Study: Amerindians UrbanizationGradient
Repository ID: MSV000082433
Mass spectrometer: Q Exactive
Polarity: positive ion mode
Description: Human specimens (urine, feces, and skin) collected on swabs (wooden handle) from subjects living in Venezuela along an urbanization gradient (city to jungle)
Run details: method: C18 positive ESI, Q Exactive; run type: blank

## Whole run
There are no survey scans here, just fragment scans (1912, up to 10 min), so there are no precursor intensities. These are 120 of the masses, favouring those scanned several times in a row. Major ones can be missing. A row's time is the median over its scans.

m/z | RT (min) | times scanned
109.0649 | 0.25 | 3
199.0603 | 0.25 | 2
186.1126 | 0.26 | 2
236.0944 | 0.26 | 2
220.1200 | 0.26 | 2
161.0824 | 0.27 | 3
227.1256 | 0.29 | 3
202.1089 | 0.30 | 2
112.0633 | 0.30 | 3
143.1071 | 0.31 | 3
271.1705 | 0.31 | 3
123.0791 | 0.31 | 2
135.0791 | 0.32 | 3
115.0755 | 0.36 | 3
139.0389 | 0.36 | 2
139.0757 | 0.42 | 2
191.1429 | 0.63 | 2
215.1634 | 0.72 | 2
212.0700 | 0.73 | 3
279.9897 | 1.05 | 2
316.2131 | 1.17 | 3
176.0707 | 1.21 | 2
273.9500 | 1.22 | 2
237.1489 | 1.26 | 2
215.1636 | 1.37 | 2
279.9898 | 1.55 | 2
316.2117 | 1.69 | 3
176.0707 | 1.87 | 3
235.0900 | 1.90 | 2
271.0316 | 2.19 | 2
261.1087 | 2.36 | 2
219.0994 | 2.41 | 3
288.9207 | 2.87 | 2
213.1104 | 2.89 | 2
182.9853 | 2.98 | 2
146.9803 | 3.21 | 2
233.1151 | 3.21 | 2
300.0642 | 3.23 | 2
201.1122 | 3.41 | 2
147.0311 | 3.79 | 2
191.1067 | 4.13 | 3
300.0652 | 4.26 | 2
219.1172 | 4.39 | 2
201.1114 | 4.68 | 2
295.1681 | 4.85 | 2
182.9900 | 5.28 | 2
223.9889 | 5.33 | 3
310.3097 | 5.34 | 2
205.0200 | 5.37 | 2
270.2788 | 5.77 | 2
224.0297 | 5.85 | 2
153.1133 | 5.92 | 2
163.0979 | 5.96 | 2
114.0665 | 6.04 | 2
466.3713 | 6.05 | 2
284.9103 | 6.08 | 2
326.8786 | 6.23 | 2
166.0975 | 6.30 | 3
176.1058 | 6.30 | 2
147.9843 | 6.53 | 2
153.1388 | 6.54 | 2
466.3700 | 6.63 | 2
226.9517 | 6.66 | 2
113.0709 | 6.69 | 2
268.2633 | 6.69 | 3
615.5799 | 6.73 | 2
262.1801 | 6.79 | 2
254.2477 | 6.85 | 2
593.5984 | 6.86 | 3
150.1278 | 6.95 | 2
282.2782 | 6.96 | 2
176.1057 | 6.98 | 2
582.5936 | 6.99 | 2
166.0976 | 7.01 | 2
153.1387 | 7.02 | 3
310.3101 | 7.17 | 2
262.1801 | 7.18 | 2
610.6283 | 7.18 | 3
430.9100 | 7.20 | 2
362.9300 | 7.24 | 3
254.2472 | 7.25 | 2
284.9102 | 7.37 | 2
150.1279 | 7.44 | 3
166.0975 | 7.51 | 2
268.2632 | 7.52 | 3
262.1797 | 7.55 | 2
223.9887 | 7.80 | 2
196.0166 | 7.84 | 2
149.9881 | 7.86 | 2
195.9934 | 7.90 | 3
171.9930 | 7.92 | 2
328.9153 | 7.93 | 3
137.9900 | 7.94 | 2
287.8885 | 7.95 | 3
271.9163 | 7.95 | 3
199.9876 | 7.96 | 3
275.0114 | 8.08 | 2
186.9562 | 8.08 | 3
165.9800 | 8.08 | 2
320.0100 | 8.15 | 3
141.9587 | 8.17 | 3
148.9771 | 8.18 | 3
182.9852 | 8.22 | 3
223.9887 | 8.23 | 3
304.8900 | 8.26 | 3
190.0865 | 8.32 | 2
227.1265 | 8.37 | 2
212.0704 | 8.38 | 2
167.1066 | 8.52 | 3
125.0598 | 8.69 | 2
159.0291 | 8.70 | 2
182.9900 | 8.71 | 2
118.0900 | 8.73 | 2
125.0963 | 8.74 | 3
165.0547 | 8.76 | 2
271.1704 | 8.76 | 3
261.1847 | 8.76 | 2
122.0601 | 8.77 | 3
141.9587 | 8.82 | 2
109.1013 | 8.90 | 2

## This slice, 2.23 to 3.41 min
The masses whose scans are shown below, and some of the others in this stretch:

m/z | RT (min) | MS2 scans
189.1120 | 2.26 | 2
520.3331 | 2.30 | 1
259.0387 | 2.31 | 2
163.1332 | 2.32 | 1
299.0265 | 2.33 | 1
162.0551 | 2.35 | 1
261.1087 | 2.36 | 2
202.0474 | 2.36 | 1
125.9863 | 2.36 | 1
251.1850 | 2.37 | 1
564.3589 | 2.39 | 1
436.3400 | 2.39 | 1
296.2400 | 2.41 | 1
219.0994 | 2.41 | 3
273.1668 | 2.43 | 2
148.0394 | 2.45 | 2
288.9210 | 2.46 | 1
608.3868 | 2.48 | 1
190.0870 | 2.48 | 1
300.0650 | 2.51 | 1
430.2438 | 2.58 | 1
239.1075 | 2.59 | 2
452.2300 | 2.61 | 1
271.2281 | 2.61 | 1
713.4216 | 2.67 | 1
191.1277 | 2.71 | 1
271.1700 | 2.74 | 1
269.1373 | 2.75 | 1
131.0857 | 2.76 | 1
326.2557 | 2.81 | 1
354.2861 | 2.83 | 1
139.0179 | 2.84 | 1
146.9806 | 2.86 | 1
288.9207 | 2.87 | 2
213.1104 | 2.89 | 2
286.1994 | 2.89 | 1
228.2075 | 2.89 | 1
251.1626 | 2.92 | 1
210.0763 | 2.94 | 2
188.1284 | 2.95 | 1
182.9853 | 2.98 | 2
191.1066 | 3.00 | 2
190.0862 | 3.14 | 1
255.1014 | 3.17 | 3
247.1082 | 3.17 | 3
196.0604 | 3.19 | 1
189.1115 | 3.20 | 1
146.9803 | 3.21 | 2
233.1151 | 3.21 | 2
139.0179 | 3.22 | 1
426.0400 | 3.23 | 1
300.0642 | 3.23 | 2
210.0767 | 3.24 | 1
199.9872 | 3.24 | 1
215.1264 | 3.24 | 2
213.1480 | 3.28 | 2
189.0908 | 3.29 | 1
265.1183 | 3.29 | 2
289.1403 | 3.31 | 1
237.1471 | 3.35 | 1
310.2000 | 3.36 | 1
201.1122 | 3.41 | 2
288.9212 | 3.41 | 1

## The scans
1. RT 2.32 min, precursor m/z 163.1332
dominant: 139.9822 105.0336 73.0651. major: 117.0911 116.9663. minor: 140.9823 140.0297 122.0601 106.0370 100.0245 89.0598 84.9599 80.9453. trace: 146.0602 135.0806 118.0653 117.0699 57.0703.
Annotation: Likely Diethylene glycol diethyl ether, CCOCCOCCOCC (C8H18O3, [M+H]+). Some main peaks are unassigned, so the spectrum may be mixed.

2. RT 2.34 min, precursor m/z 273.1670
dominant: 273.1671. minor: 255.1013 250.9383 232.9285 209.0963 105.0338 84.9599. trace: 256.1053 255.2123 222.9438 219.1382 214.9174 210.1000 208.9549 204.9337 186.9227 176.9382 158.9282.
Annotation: Composition C12H26NaO5+; not identified further. This ion alone may not settle the call.

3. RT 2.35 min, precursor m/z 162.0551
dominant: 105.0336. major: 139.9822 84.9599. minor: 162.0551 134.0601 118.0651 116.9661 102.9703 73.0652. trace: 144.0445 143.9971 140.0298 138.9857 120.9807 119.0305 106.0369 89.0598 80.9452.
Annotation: Ion formula probably C9H8NO2+. Estimated probability 0.90.
Peak assignments:
- 105.0336 = C7H5O+ loss of C2H3NO
- 118.0651 = C8H8N+ loss of CO2
- 134.0601 = C8H8NO+ loss of CO
- 162.0551 = C9H8NO2+ (precursor)

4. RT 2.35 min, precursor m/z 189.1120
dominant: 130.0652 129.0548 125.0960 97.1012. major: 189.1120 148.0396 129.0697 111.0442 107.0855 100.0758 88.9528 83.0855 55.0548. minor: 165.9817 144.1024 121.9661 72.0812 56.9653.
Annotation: Ion C9H17O4+, likely [M+H]+ of C9H16O4; structure open. Estimated probability 0.98.
Peak assignments:
- 55.0548 = C4H7+
- 83.0855 = C6H11+
- 97.1012 = C7H13+ loss of C2H4O4
- 107.0855 = C8H11+
- 111.0442 = C6H7O2+
- 125.0960 = C8H13O+ loss of CH2O2 + H2O
- 129.0548 = C6H9O3+ loss of C3H8O
- 189.1120 = C9H17O4+ (precursor)

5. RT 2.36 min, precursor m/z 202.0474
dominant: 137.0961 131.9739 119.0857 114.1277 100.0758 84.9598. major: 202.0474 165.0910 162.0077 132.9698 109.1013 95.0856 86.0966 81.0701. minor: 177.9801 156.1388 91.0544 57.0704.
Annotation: Small ions: 91.0544 C7H7+.

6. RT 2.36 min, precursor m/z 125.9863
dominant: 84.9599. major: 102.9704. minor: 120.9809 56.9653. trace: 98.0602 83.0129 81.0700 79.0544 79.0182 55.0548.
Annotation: Reads as calcium adduct ion (CaC3H4NO2+). Estimated probability 0.65.

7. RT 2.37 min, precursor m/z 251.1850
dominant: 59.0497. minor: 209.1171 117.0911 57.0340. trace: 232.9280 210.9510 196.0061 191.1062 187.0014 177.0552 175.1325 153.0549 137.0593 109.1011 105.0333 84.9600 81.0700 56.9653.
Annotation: [M+H]+ of C12H26O5; best candidate, uncertain: Tetrapropylene glycol, CC(O)COC(C)COC(C)COC(C)CO. Estimated probability 0.53.
Peak assignments:
- 57.0340 = C3H5O+
- 59.0497 = C3H7O+
- 117.0911 = C6H13O2+
Ranked candidates for C12H26O5 [M+H]+:
- Tetrapropylene glycol, CC(O)COC(C)COC(C)COC(C)CO, p=0.53
- 3-[3-[3-(3-hydroxypropoxy)propoxy]propoxy]propan-1-ol, OCCCOCCCOCCCOCCCO, p=0.04
- something else, p=0.43

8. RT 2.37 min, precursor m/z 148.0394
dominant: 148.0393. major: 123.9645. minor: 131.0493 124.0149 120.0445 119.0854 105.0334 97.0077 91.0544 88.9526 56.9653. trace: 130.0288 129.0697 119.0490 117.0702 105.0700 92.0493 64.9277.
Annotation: Composition C8H6NO2+; not identified further. A better scan would help confirm this.

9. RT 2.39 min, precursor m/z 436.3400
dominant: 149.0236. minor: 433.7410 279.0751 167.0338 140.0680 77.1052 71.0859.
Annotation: Ion C26H46NO4+, likely [M+NH4]+ of C26H42O4; structure open. Estimated probability 0.91.
Peak assignments:
- 71.0859 = C5H11+
- 149.0236 = C8H5O3+
- 167.0338 = C8H7O4+
Ranked candidates for C26H42O4 [M+NH4]+:
- Dinonyl phthalate, CCCCCCCCCOC(=O)c1ccccc1C(=O)OCCCCCCCCC, p=0.11
- Octyl decyl phthalate, CCCCCCCCCCOC(=O)c1ccccc1C(=O)OCCCCCCCC, p=0.05
- 1-O-heptyl 2-O-undecyl benzene-1,2-dicarboxylate, CCCCCCCCCCCOC(=O)c1ccccc1C(=O)OCCCCCCC, p=0.04
- bis(2-ethylheptyl) benzene-1,2-dicarboxylate, CCCCCC(CC)COC(=O)c1ccccc1C(=O)OCC(CC)CCCCC, p=0.03
- something else, p=0.77

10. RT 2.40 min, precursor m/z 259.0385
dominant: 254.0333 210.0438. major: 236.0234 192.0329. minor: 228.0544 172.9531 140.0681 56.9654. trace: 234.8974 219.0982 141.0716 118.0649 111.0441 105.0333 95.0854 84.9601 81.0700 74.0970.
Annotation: Likely metal adduct ion. Estimated probability 0.66.

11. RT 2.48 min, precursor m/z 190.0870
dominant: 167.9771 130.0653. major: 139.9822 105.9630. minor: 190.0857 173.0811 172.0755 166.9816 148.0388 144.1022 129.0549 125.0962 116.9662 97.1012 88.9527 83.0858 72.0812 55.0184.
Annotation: Ion formula probably C11H12NO2+. Some main peaks are unassigned, so the spectrum may be mixed.

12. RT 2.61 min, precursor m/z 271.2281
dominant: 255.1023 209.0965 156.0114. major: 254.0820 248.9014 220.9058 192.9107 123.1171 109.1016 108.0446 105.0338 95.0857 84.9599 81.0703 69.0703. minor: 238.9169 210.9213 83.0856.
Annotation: Small ions: 123.1171 C9H15+, 109.1016 C8H13+, 95.0857 C7H11+, 83.0856 C6H11+, 81.0703 C6H9+, 69.0703 C5H9+.

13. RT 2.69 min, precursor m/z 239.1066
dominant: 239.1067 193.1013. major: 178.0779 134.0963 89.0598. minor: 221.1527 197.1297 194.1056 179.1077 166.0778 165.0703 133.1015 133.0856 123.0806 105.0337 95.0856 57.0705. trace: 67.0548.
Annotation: Ion C16H15O2+, likely [M+H]+ of C16H14O2; structure open. Estimated probability 0.76.
Peak assignments:
- 57.0705 = C4H9+
- 105.0337 = C7H5O+
- 123.0806 = C8H11O+
- 165.0703 = C13H9+ loss of C3H6O2
- 166.0778 = C13H10+•
- 178.0779 = C14H10+•
- 193.1013 = C15H13+ loss of CH2O2
- 239.1067 = C16H15O2+ (precursor)
Ranked candidates:
- Cicloprofen, CC(C(=O)O)c1ccc2c(c1)Cc1ccccc1-2 as [M+H]+, p=0.13
- 2-[4-[hydroxy(phenyl)methyl]phenyl]propanoic acid, CC(C(=O)O)c1ccc(C(O)c2ccccc2)cc1 as [M+H-H2O]+, p=0.05
- something else, p=0.82

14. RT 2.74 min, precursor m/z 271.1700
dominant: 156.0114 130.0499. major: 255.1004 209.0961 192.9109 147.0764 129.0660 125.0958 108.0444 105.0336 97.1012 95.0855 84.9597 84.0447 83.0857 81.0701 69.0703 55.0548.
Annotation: Composition C18H23O2+; not identified further. A better scan would help confirm this. Some main peaks are unassigned, so the spectrum may be mixed.

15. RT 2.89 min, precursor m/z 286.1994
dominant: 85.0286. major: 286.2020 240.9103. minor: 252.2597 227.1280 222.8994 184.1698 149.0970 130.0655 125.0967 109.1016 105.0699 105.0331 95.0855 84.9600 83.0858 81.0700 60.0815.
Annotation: Ion formula probably C15H28NO4+. Estimated probability 0.87. Class: Fatty Acyls.
Peak assignments:
- 60.0815 = C3H10N+
- 81.0700 = C6H9+
- 83.0858 = C6H11+
- 85.0286 = C4H5O2+
- 95.0855 = C7H11+
- 105.0331 = C7H5O+
- 105.0699 = C8H9+
- 109.1016 = C8H13+
- 125.0967 = C8H13O+
- 130.0655 = C9H8N+
- 149.0970 = C10H13O+
- 184.1698 = C11H22NO+
- 227.1280 = C12H19O4+ loss of C3H9N
- 286.2020 = C15H28NO4+ (precursor)

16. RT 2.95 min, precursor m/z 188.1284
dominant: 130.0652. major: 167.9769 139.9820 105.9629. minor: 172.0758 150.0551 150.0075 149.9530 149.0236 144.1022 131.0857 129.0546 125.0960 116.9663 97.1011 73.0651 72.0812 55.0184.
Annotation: Ion formula probably C9H18NO3+. Some main peaks are unassigned, so the spectrum may be mixed.

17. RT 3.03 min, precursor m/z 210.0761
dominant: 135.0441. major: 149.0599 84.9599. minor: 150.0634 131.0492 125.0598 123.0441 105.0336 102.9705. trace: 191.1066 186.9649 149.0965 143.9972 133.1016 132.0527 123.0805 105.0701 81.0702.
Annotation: Composition C10H12NO4+; not identified further. Estimated probability 0.97.
Peak assignments:
- 105.0336 = C7H5O+
- 123.0441 = C7H7O2+ loss of C3H5NO2
- 125.0598 = C7H9O2+ loss of C3H3NO2
- 131.0492 = C9H7O+ loss of CH5NO3
- 135.0441 = C8H7O2+ loss of C2H5NO2
- 149.0599 = C9H9O2+ loss of CH3NO2

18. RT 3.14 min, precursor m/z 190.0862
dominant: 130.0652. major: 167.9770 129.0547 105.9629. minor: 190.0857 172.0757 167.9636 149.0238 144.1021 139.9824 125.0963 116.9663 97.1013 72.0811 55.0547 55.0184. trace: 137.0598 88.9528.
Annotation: Ion C11H12NO2+, likely [M+H]+ of C11H11NO2; structure open. Some main peaks are unassigned, so the spectrum may be mixed.

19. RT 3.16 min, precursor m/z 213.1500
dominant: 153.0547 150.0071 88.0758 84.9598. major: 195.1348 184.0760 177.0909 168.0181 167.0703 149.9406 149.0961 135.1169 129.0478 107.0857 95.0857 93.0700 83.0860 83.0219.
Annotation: Small ions: 135.1169 C10H15+, 107.0857 C8H11+, 95.0857 C7H11+, 93.0700 C7H9+, 83.0860 C6H11+.

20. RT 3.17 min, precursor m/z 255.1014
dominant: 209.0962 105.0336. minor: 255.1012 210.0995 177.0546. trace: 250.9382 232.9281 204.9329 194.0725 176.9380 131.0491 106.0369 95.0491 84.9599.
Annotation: Ketoprofen, C16H14O3, [M+H]+, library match (level 2). SMILES CC(C(=O)O)c1cccc(C(=O)c2ccccc2)c1 A positional isomer or stereoisomer could give the same spectrum.
Peak assignments:
- 105.0336 = C7H5O+ benzoyl
- 131.0491 = C9H7O+
- 177.0546 = C10H9O3+ (piece *C(=O)c1cccc(C(C)C(=O)O)c1)
- 209.0962 = C15H13O+ loss of CH2O2
- 255.1012 = C16H15O3+ (precursor)

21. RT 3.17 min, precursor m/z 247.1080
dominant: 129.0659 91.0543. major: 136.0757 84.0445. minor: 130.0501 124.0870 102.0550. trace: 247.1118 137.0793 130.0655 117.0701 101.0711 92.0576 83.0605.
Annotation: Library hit: Antineoplaston A10; C13H14N2O3; [M+H]+; O=C1CCC(NC(=O)Cc2ccccc2)C(=O)N1. Isomers are not excluded.
Peak assignments:
- 83.0605 = C4H7N2+
- 84.0445 = C4H6NO+
- 91.0543 = C7H7+ benzyl/tropylium
- 101.0711 = C4H9N2O+
- 129.0659 = C5H9N2O2+ (piece *NC1CCC(=O)NC1=O)
- 136.0757 = C8H10NO+ (piece *NC(=O)Cc1ccccc1)

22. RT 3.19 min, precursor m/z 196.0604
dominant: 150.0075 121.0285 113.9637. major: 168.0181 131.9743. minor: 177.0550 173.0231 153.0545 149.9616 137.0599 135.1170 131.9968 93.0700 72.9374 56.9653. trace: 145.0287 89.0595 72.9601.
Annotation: Ion formula probably C9H10NO4+. The call may need more than this one scan. Some main peaks are unassigned, so the spectrum may be mixed.

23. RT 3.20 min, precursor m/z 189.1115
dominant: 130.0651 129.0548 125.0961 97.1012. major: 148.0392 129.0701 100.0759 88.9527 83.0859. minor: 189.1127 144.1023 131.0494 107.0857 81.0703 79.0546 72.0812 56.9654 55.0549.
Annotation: Ion C9H17O4+, likely [M+H]+ of C9H16O4; structure open. Some main peaks are unassigned, so the spectrum may be mixed.

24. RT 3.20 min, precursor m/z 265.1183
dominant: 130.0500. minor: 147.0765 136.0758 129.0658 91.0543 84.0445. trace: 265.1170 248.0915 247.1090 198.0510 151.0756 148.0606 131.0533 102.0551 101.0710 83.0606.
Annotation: Level 2: Phenylacetylglutamine | C13H16N2O4 | [M+H]+ | NC(=O)CCC(NC(=O)Cc1ccccc1)C(=O)O.
Peak assignments:
- 83.0606 = C4H7N2+
- 84.0445 = C4H6NO+
- 91.0543 = C7H7+ benzyl/tropylium
- 101.0710 = C4H9N2O+
- 102.0551 = C4H8NO2+
- 129.0658 = C5H9N2O2+
- 130.0500 = C5H8NO3+ (piece *C(CCC(N)=O)C(=O)O)
- 136.0758 = C8H10NO+ (piece *NC(=O)Cc1ccccc1)
- 147.0765 = C5H11N2O3+ (piece *NC(CCC(N)=O)C(=O)O)
- 247.1090 = C13H15N2O3+ loss of H2O
- 248.0915 = C13H14NO4+ loss of NH3
- 265.1170 = C13H17N2O4+ (precursor)

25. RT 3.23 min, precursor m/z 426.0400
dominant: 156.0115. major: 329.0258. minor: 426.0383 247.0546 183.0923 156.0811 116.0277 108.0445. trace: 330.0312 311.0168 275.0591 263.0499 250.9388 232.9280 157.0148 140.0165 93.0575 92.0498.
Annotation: Small ions: 156.0811 C11H10N+, 108.0445 C6H6NO+.

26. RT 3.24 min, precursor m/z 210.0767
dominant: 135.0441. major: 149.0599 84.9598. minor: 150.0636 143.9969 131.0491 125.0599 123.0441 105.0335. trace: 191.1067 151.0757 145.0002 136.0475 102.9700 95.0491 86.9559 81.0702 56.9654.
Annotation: Composition C10H12NO4+; not identified further. Estimated probability 0.97.
Peak assignments:
- 105.0335 = C7H5O+
- 123.0441 = C7H7O2+ loss of C3H5NO2
- 125.0599 = C7H9O2+ loss of C3H3NO2
- 131.0491 = C9H7O+ loss of CH5NO3
- 135.0441 = C8H7O2+ loss of C2H5NO2
- 149.0599 = C9H9O2+ loss of CH3NO2

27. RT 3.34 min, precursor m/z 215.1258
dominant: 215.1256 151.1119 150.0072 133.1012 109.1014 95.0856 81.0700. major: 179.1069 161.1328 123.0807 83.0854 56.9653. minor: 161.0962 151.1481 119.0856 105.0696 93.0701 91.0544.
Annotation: Ion formula probably C9H20NaO4+. The call may need more than this one scan.

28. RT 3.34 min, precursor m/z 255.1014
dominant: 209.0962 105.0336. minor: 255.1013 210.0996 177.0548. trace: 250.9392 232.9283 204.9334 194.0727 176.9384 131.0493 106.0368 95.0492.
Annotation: Neutral formula C16H14O3 ([M+H]+); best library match Ketoprofen, SMILES CC(C(=O)O)c1cccc(C(=O)c2ccccc2)c1. Isomers are not excluded.
Peak assignments:
- 105.0336 = C7H5O+ benzoyl
- 131.0493 = C9H7O+
- 177.0548 = C10H9O3+ (piece *C(=O)c1cccc(C(C)C(=O)O)c1)
- 209.0962 = C15H13O+ loss of CH2O2
- 255.1013 = C16H15O3+ (precursor)

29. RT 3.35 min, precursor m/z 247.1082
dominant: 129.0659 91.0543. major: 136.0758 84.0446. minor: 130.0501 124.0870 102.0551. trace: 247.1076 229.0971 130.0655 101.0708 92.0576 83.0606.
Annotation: C13H14N2O3, seen as [M+H]+. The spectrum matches Antineoplaston A10, O=C1CCC(NC(=O)Cc2ccccc2)C(=O)N1 (MSI level 2). Stereochemistry is not determined.
Peak assignments:
- 83.0606 = C4H7N2+
- 84.0446 = C4H6NO+
- 91.0543 = C7H7+ benzyl/tropylium
- 101.0708 = C4H9N2O+
- 129.0659 = C5H9N2O2+ (piece *NC1CCC(=O)NC1=O)
- 136.0758 = C8H10NO+ (piece *NC(=O)Cc1ccccc1)
- 229.0971 = C13H13N2O2+ loss of H2O
- 247.1076 = C13H15N2O3+ (precursor)

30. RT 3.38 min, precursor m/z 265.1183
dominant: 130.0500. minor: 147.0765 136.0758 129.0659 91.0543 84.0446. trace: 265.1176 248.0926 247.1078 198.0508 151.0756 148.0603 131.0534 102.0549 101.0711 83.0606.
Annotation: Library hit: Phenylacetylglutamine; C13H16N2O4; [M+H]+; NC(=O)CCC(NC(=O)Cc1ccccc1)C(=O)O.
Peak assignments:
- 83.0606 = C4H7N2+
- 84.0446 = C4H6NO+
- 91.0543 = C7H7+ benzyl/tropylium
- 101.0711 = C4H9N2O+
- 102.0549 = C4H8NO2+
- 129.0659 = C5H9N2O2+
- 130.0500 = C5H8NO3+ (piece *C(CCC(N)=O)C(=O)O)
- 136.0758 = C8H10NO+ (piece *NC(=O)Cc1ccccc1)
- 147.0765 = C5H11N2O3+ (piece *NC(CCC(N)=O)C(=O)O)
- 247.1078 = C13H15N2O3+ loss of H2O
- 248.0926 = C13H14NO4+ loss of NH3
- 265.1176 = C13H17N2O4+ (precursor)

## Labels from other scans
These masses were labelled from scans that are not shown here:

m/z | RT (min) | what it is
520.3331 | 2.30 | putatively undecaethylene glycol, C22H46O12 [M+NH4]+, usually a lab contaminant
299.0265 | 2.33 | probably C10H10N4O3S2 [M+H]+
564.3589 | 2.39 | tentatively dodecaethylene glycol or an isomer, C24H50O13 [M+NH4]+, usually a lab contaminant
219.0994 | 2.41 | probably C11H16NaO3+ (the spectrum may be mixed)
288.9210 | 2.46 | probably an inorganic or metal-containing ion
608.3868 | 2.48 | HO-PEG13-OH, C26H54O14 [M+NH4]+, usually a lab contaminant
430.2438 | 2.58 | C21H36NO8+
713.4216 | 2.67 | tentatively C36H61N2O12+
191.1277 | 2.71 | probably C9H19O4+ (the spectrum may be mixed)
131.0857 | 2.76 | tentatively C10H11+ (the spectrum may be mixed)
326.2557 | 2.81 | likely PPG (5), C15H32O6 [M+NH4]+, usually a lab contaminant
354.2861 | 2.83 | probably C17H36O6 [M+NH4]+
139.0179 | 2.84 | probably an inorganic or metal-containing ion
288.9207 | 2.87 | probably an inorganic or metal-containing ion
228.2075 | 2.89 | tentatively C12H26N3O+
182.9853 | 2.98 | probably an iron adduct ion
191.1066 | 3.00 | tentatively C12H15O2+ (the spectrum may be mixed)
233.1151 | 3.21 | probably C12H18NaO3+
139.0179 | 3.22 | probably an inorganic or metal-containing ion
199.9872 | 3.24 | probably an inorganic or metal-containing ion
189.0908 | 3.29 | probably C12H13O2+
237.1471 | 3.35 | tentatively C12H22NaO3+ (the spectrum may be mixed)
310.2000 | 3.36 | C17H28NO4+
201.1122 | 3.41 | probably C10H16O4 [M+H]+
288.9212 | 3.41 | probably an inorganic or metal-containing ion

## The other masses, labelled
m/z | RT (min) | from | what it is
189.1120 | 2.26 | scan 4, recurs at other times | probably C9H16O4 [M+H]+ (perhaps background, or a peak's tail)
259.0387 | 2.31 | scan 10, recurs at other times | probably a metal adduct ion (perhaps background, or a peak's tail)
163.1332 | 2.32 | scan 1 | likely Diethylene glycol diethyl ether, C8H18O3 [M+H]+ (the spectrum may be mixed), usually a lab contaminant
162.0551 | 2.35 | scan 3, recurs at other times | tentatively C9H8NO2+ (perhaps background, or a peak's tail)
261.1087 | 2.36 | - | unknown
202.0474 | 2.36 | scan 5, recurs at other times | unknown (perhaps background, or a peak's tail)
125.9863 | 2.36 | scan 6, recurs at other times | probably a calcium adduct ion (perhaps background, or a peak's tail)
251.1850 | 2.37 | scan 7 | tentatively Tetrapropylene glycol, C12H26O5 [M+H]+, usually a lab contaminant
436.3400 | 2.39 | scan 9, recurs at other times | probably C26H42O4 [M+NH4]+ (perhaps background, or a peak's tail)
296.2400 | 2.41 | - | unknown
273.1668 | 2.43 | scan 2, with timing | probably [M+Na]+ of the molecule that gives 251.1850 (tentatively Tetrapropylene glycol), usually a lab contaminant
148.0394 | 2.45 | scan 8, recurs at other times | probably C8H6NO2+ (perhaps background, or a peak's tail)
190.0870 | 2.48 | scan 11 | tentatively C11H12NO2+ (the spectrum may be mixed)
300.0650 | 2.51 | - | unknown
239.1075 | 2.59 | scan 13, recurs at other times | probably C16H14O2 [M+H]+ (perhaps background, or a peak's tail)
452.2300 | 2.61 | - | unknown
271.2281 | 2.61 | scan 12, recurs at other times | unknown (perhaps background, or a peak's tail)
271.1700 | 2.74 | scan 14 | probably C18H23O2+ (the spectrum may be mixed)
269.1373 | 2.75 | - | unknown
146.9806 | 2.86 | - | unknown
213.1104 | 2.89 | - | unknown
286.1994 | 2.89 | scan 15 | tentatively C15H28NO4+
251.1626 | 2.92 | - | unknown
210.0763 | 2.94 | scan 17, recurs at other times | C10H12NO4+ (perhaps background, or a peak's tail)
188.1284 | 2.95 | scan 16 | tentatively C9H18NO3+ (the spectrum may be mixed)
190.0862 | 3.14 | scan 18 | probably C11H11NO2 [M+H]+ (the spectrum may be mixed)
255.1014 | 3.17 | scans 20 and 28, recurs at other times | putatively Ketoprofen, C16H14O3 [M+H]+ (perhaps background, or a peak's tail)
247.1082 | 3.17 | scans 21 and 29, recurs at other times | putatively Antineoplaston A10, C13H14N2O3 [M+H]+ (perhaps background, or a peak's tail)
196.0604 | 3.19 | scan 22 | tentatively C9H10NO4+ (the spectrum may be mixed)
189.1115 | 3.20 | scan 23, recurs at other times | probably C9H16O4 [M+H]+ (the spectrum may be mixed) (perhaps background, or a peak's tail)
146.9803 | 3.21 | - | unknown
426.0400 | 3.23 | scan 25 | unknown
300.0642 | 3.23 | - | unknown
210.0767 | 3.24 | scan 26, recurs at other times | C10H12NO4+ (perhaps background, or a peak's tail)
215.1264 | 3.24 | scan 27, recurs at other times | tentatively C9H20NaO4+ (perhaps background, or a peak's tail)
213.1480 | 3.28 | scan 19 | unknown
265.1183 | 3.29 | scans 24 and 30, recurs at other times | putatively Phenylacetylglutamine, C13H16N2O4 [M+H]+ (perhaps background, or a peak's tail)
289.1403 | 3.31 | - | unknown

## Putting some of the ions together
- At 2.37 min, 2 masses probably come from one molecule, tentatively Tetrapropylene glycol (C12H26O5), usually a lab contaminant: 251.1850 [M+H]+ and 273.1668 [M+Na]+.